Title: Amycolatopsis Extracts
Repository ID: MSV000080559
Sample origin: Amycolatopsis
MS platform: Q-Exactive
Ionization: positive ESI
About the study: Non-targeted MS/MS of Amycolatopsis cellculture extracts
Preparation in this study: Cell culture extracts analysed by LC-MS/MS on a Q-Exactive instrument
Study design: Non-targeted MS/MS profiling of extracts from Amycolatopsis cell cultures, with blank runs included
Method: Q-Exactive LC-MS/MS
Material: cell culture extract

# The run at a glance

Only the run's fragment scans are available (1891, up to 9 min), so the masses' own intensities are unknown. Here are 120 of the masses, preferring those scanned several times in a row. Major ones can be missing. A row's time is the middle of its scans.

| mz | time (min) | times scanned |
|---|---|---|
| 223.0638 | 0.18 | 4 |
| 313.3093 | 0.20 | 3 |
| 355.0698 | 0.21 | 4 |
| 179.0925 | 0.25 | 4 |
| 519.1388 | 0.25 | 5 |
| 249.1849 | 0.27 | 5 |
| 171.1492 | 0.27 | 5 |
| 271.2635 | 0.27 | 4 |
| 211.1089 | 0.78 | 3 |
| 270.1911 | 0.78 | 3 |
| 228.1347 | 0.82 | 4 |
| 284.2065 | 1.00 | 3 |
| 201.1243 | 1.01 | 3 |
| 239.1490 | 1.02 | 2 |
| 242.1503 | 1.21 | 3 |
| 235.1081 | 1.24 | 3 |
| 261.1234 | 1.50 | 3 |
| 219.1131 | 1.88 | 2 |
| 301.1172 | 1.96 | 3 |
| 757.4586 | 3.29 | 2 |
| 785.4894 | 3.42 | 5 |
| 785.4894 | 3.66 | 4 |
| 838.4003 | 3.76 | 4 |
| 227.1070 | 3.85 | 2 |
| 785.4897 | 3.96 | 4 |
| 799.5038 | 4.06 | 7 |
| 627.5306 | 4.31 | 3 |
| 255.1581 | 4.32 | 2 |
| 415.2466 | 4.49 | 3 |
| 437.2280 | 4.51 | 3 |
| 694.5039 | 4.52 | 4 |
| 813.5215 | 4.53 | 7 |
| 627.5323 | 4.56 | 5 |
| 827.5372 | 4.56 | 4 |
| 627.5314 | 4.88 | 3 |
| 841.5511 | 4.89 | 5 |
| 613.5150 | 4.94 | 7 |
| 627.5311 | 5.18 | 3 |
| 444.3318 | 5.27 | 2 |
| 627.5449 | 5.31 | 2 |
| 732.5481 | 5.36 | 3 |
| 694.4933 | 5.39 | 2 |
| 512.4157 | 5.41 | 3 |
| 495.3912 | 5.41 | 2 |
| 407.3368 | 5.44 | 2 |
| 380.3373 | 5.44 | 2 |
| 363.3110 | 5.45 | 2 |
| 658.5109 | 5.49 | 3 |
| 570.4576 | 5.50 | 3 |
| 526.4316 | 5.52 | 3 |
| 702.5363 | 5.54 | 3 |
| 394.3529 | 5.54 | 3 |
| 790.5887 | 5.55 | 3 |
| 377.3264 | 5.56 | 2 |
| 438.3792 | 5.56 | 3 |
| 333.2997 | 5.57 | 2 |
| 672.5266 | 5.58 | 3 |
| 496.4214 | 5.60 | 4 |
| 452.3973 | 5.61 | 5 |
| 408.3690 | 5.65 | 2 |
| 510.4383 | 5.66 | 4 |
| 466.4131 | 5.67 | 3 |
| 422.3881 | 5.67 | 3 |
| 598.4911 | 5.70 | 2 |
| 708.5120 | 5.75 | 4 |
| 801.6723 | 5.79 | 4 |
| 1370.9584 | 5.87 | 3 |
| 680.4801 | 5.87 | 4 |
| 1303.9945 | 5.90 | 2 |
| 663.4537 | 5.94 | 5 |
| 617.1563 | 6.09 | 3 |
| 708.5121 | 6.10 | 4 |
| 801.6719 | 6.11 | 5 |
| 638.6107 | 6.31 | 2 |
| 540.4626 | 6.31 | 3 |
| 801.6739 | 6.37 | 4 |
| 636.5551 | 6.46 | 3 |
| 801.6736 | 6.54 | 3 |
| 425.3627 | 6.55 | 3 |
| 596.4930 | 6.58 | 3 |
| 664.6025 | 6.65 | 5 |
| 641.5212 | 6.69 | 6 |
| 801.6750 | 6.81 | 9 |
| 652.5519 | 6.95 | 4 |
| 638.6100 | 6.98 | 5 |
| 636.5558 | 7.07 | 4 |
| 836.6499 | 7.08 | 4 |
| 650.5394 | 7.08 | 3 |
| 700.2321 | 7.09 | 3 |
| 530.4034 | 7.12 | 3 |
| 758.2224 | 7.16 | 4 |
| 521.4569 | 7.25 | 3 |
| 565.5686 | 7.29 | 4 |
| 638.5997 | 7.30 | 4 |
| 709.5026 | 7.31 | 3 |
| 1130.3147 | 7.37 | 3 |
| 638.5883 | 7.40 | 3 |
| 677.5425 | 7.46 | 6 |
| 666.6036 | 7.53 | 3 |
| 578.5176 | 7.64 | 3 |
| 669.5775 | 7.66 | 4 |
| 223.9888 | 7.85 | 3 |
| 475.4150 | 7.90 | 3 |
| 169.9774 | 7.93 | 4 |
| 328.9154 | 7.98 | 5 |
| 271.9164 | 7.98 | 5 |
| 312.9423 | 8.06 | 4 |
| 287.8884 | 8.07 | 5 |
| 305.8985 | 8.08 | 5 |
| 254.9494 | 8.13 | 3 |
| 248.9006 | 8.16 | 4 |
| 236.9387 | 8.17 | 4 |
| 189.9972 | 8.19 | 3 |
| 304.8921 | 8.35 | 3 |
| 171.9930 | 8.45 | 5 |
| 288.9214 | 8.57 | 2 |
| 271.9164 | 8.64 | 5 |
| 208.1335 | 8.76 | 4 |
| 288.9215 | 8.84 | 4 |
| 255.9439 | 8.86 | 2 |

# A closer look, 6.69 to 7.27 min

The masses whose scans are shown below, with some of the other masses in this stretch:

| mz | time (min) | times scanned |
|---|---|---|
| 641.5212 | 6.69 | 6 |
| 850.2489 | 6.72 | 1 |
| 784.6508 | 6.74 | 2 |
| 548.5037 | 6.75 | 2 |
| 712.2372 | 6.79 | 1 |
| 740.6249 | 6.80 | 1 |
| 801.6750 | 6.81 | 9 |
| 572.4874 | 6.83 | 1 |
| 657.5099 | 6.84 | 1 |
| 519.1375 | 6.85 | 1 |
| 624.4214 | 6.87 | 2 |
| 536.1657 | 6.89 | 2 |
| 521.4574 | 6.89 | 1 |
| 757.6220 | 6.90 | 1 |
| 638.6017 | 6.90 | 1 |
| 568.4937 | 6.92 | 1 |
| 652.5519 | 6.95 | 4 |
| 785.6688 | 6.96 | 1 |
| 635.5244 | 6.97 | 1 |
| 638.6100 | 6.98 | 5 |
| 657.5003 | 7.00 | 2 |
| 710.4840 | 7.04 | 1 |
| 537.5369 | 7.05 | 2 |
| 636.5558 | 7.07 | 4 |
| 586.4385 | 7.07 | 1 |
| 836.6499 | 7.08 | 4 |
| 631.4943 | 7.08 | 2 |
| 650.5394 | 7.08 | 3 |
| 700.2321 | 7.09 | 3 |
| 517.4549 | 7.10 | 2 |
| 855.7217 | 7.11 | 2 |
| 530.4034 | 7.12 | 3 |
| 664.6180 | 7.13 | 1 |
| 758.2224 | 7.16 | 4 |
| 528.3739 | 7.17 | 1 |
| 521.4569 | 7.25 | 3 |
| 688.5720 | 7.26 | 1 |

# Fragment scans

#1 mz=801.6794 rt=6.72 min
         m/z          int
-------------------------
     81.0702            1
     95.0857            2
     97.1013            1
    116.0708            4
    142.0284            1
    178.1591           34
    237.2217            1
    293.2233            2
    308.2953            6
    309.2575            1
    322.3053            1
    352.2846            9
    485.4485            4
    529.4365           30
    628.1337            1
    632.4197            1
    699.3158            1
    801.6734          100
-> Ion formula probably C42H93N2O11+. Another ion of the same compound would help confirm this. Estimated probability 0.71.
Peaks:
801.6734 C42H93N2O11+ precursor
352.2846 C21H38NO3+
308.2953 C20H38NO+
293.2233 C17H29N2O2+
178.1591 C12H20N+
116.0708 C5H10NO2+
95.0857 C7H11+

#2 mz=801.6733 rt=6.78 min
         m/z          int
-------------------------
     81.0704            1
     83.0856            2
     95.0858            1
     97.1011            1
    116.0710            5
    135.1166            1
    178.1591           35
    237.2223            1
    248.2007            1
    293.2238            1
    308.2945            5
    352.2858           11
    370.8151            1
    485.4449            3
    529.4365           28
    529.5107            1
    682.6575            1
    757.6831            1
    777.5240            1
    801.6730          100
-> Low-mass fragments fit 116.0710 C5H10NO2+, 83.0856 C6H11+. No confident formula. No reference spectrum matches.

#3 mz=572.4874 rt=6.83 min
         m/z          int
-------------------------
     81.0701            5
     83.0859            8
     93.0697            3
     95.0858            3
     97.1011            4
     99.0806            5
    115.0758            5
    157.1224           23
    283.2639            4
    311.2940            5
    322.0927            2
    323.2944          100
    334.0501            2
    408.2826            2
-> C33H66NO6+; most likely C33H62O6 as [M+NH4]+. No structure assigned. Estimated probability 0.87. Likely class: Fatty Acyls.
Peaks:
323.2944 C21H39O2+
311.2940 C20H39O2+
283.2639 C18H35O2+
157.1224 C9H17O2+
115.0758 C6H11O2+
99.0806 C6H11O+
83.0859 C6H11+
81.0701 C6H9+

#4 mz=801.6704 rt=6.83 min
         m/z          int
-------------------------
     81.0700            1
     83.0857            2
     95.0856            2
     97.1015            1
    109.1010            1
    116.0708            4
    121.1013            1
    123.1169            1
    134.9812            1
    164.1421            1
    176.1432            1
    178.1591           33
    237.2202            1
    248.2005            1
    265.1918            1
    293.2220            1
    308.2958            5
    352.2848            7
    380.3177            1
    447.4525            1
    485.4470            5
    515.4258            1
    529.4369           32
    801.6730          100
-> Low-mass fragments fit 116.0708 C5H10NO2+, 83.0857 C6H11+. No confident formula. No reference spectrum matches.

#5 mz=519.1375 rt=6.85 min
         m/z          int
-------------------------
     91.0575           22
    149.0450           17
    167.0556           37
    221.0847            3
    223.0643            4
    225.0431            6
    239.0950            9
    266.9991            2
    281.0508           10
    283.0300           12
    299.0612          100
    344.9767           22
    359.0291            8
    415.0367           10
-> Reads as siloxane background ion. Estimated probability 0.95.

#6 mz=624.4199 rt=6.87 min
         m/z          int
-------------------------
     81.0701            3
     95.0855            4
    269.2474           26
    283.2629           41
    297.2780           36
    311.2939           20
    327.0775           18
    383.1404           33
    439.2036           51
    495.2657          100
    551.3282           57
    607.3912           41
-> Ion formula probably C38H59NO4P+. Estimated probability 0.64.
Peaks:
607.3912 C38H56O4P+ (loss of NH3)
551.3282 C34H48O4P+ (loss of C4H11N)
495.2657 C30H40O4P+ (loss of C8H19N)
439.2036 C26H32O4P+ (loss of C12H27N)
383.1404 C22H24O4P+
327.0775 C18H16O4P+
Candidates for C38H55O4P [M+NH4]+, with the chance of each:
CC(C)(C)c1ccc(OP(=O)(Oc2ccc(C(C)(C)C)cc2C(C)(C)C)Oc2ccc(C(C)(C)C)cc2C(C)(C)C)cc1 (in silico) (0.15)
not listed (0.85)

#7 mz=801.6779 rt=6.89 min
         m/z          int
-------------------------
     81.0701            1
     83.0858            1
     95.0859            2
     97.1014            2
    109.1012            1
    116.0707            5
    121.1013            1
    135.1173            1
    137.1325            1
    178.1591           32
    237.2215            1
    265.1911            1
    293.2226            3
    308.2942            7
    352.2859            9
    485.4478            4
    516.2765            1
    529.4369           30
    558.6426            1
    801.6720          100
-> Low-mass fragments fit 116.0707 C5H10NO2+, 97.1014 C7H13+, 95.0859 C7H11+. No confident formula. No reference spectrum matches.

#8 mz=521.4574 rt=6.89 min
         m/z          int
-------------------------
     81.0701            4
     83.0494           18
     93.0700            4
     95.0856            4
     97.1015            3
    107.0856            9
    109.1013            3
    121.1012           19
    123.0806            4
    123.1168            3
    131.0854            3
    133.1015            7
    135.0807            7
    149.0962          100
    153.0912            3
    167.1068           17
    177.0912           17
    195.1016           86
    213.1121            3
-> Ion formula probably C33H61O4+. Estimated probability 0.65.
Peaks:
195.1016 C11H15O3+
177.0912 C11H13O2+
167.1068 C10H15O2+
149.0962 C10H13O+
135.0807 C9H11O+
133.1015 C10H13+
121.1012 C9H13+
107.0856 C8H11+
93.0700 C7H9+
83.0494 C5H7O+

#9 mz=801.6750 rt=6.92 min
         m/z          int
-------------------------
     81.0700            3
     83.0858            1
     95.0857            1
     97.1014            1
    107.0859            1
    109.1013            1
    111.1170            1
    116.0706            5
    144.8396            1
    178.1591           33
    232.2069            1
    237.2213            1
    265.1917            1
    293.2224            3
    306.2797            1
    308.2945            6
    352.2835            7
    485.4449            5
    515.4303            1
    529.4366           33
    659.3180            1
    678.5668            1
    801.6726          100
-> Low-mass fragments fit 116.0706 C5H10NO2+, 81.0700 C6H9+. No confident formula. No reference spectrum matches.

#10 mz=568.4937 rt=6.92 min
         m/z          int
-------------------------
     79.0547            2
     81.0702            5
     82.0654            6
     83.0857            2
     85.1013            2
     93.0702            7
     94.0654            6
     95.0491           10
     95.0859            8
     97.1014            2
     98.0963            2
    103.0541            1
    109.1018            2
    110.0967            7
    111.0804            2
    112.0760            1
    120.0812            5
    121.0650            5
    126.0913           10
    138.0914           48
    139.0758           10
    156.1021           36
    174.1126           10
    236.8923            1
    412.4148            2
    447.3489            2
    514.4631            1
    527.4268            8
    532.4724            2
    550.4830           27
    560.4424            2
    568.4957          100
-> Composition C34H66NO5+; not identified further. Estimated probability 0.94.
Peaks:
568.4957 C34H66NO5+ precursor
550.4830 C34H64NO4+ (loss of H2O)
532.4724 C34H62NO3+ (loss of 2 H2O)
412.4148 C26H54NO2+ (loss of C8H12O3)
174.1126 C8H16NO3+
156.1021 C8H14NO2+
139.0758 C8H11O2+
138.0914 C8H12NO+
126.0913 C7H12NO+
121.0650 C8H9O+
120.0812 C8H10N+
110.0967 C7H12N+
98.0963 C6H12N+
97.1014 C7H13+
95.0859 C7H11+
95.0491 C6H7O+
94.0654 C6H8N+
93.0702 C7H9+
83.0857 C6H11+
82.0654 C5H8N+
81.0702 C6H9+
79.0547 C6H7+

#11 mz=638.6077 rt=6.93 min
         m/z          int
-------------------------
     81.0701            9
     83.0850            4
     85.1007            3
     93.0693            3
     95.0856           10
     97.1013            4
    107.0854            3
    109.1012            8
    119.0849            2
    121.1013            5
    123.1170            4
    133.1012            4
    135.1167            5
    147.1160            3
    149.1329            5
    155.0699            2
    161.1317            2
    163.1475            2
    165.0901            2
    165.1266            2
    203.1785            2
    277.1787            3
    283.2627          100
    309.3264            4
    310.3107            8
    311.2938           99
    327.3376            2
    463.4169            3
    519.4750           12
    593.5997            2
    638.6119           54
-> Composition C40H80NO4+; not identified further. A better scan would help confirm this. Estimated probability 0.92.
Peaks:
638.6119 C40H80NO4+ precursor
311.2938 C20H39O2+
310.3107 C20H40NO+
283.2627 C18H35O2+
149.1329 C11H17+
135.1167 C10H15+
123.1170 C9H15+
121.1013 C9H13+
109.1012 C8H13+
95.0856 C7H11+
81.0701 C6H9+

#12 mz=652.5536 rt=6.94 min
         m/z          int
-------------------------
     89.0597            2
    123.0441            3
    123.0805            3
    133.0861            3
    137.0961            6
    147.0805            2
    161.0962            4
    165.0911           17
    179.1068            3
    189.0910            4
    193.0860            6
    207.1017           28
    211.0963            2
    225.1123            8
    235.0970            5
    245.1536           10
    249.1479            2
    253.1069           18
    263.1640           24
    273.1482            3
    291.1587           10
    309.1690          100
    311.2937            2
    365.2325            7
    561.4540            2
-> Ion formula probably C39H74NO6+. A better scan would help confirm this. Estimated probability 0.73.
Peaks:
309.1690 C17H25O5+
291.1587 C17H23O4+
263.1640 C16H23O3+
253.1069 C13H17O5+
245.1536 C16H21O2+
235.0970 C13H15O4+
225.1123 C12H17O4+
207.1017 C12H15O3+
193.0860 C11H13O3+
165.0911 C10H13O2+
137.0961 C9H13O+

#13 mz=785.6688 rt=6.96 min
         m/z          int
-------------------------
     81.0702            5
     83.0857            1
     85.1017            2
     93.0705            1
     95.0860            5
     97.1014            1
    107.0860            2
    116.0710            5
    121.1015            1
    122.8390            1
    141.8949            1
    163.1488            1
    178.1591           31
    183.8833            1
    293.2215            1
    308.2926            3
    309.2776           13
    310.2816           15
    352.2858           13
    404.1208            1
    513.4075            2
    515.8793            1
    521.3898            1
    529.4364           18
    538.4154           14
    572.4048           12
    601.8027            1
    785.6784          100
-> Low-mass fragments fit 116.0710 C5H10NO2+, 107.0860 C8H11+, 95.0860 C7H11+, 85.1017 C6H13+, 81.0702 C6H9+. No confident formula. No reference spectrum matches.

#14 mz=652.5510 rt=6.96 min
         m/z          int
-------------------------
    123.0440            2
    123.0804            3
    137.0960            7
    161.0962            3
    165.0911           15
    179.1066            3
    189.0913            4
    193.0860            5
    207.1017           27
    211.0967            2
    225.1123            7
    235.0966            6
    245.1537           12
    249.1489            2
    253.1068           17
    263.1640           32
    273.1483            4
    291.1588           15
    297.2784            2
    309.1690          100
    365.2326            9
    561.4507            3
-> Ion formula probably C39H74NO6+. A better scan would help confirm this. Estimated probability 0.77.
Peaks:
309.1690 C17H25O5+
291.1588 C17H23O4+
263.1640 C16H23O3+
253.1068 C13H17O5+
245.1537 C16H21O2+
235.0966 C13H15O4+
225.1123 C12H17O4+
207.1017 C12H15O3+
193.0860 C11H13O3+
189.0913 C12H13O2+
165.0911 C10H13O2+
137.0960 C9H13O+

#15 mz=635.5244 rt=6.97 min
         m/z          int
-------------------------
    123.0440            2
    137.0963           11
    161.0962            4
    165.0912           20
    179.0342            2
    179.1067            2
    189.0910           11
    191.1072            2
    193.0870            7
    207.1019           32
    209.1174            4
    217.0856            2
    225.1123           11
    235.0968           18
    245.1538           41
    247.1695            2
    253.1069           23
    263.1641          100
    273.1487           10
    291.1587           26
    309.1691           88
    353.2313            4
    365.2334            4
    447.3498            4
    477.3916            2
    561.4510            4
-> C39H71O6+; most likely C39H70O6 as [M+H]+. No structure assigned. Estimated probability 0.78.
Peaks:
447.3498 C28H47O4+ (loss of C11H24O2)
365.2334 C21H33O5+
309.1691 C17H25O5+
291.1587 C17H23O4+
273.1487 C17H21O3+
263.1641 C16H23O3+
253.1069 C13H17O5+
245.1538 C16H21O2+
235.0968 C13H15O4+
225.1123 C12H17O4+
207.1019 C12H15O3+
193.0870 C11H13O3+
189.0910 C12H13O2+
165.0912 C10H13O2+
137.0963 C9H13O+

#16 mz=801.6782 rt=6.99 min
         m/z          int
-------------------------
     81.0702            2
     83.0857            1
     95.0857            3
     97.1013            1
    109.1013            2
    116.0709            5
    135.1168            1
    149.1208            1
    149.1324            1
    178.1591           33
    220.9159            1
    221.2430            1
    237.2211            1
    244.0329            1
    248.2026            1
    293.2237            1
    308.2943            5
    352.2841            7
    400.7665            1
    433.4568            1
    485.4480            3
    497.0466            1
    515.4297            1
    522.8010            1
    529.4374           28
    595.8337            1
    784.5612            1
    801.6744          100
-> Low-mass fragments fit 116.0709 C5H10NO2+, 95.0857 C7H11+. No confident formula. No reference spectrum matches.

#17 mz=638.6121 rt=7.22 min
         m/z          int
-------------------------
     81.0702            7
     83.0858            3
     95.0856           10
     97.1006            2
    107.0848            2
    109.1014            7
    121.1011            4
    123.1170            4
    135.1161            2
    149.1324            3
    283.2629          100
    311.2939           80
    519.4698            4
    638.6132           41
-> Composition C40H80NO4+; not identified further. Estimated probability 0.95.
Peaks:
638.6132 C40H80NO4+ precursor
311.2939 C20H39O2+
283.2629 C18H35O2+
109.1014 C8H13+
95.0856 C7H11+
81.0702 C6H9+

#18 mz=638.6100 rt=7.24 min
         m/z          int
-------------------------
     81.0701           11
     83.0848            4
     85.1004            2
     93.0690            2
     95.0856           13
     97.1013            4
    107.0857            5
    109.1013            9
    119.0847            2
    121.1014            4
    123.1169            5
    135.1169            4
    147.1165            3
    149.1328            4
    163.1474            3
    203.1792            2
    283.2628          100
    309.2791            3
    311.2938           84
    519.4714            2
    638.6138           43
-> Composition C40H80NO4+; not identified further. Estimated probability 0.95.
Peaks:
638.6138 C40H80NO4+ precursor
311.2938 C20H39O2+
283.2628 C18H35O2+
149.1328 C11H17+
135.1169 C10H15+
123.1169 C9H15+
121.1014 C9H13+
109.1013 C8H13+
107.0857 C8H11+
95.0856 C7H11+
83.0848 C6H11+
81.0701 C6H9+

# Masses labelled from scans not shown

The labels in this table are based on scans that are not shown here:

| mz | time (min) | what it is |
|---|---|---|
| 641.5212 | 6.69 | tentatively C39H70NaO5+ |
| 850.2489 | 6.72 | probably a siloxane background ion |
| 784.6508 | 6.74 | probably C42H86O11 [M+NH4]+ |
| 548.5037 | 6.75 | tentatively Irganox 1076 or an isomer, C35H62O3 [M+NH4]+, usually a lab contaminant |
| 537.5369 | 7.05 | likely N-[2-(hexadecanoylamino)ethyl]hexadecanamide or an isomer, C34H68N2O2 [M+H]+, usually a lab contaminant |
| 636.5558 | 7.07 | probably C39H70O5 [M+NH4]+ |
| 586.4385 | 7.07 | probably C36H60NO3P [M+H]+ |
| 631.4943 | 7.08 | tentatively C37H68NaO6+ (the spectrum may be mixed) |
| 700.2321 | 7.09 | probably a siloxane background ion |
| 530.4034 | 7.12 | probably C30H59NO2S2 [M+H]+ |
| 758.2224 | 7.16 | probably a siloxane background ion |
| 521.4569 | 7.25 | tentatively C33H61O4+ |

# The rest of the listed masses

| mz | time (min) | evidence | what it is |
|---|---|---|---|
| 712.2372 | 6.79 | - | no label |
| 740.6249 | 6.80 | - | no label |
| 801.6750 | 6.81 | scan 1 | tentatively C42H93N2O11+ |
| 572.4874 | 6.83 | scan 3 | probably C33H62O6 [M+NH4]+ |
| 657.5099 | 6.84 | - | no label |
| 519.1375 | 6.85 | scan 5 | probably a siloxane background ion |
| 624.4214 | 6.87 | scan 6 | tentatively C38H59NO4P+ |
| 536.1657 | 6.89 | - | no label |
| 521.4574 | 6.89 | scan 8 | tentatively C33H61O4+ |
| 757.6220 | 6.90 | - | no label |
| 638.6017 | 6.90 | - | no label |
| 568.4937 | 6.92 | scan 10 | C34H66NO5+ |
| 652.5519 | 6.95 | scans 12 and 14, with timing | probably [M+NH4]+ of the molecule that gives 635.5244 (C39H70O6) |
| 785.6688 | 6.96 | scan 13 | no label |
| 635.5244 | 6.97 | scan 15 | probably C39H70O6 [M+H]+ |
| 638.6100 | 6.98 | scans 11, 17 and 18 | probably C40H80NO4+ |
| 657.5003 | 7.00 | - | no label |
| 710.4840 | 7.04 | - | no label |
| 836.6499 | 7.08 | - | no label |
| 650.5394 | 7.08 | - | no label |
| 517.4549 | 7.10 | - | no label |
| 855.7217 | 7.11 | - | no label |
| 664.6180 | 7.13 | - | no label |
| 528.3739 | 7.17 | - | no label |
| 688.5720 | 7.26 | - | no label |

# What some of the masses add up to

- At 6.97 min, 2 masses probably come from one molecule, C39H70O6: 635.5244 [M+H]+ and 652.5519 [M+NH4]+.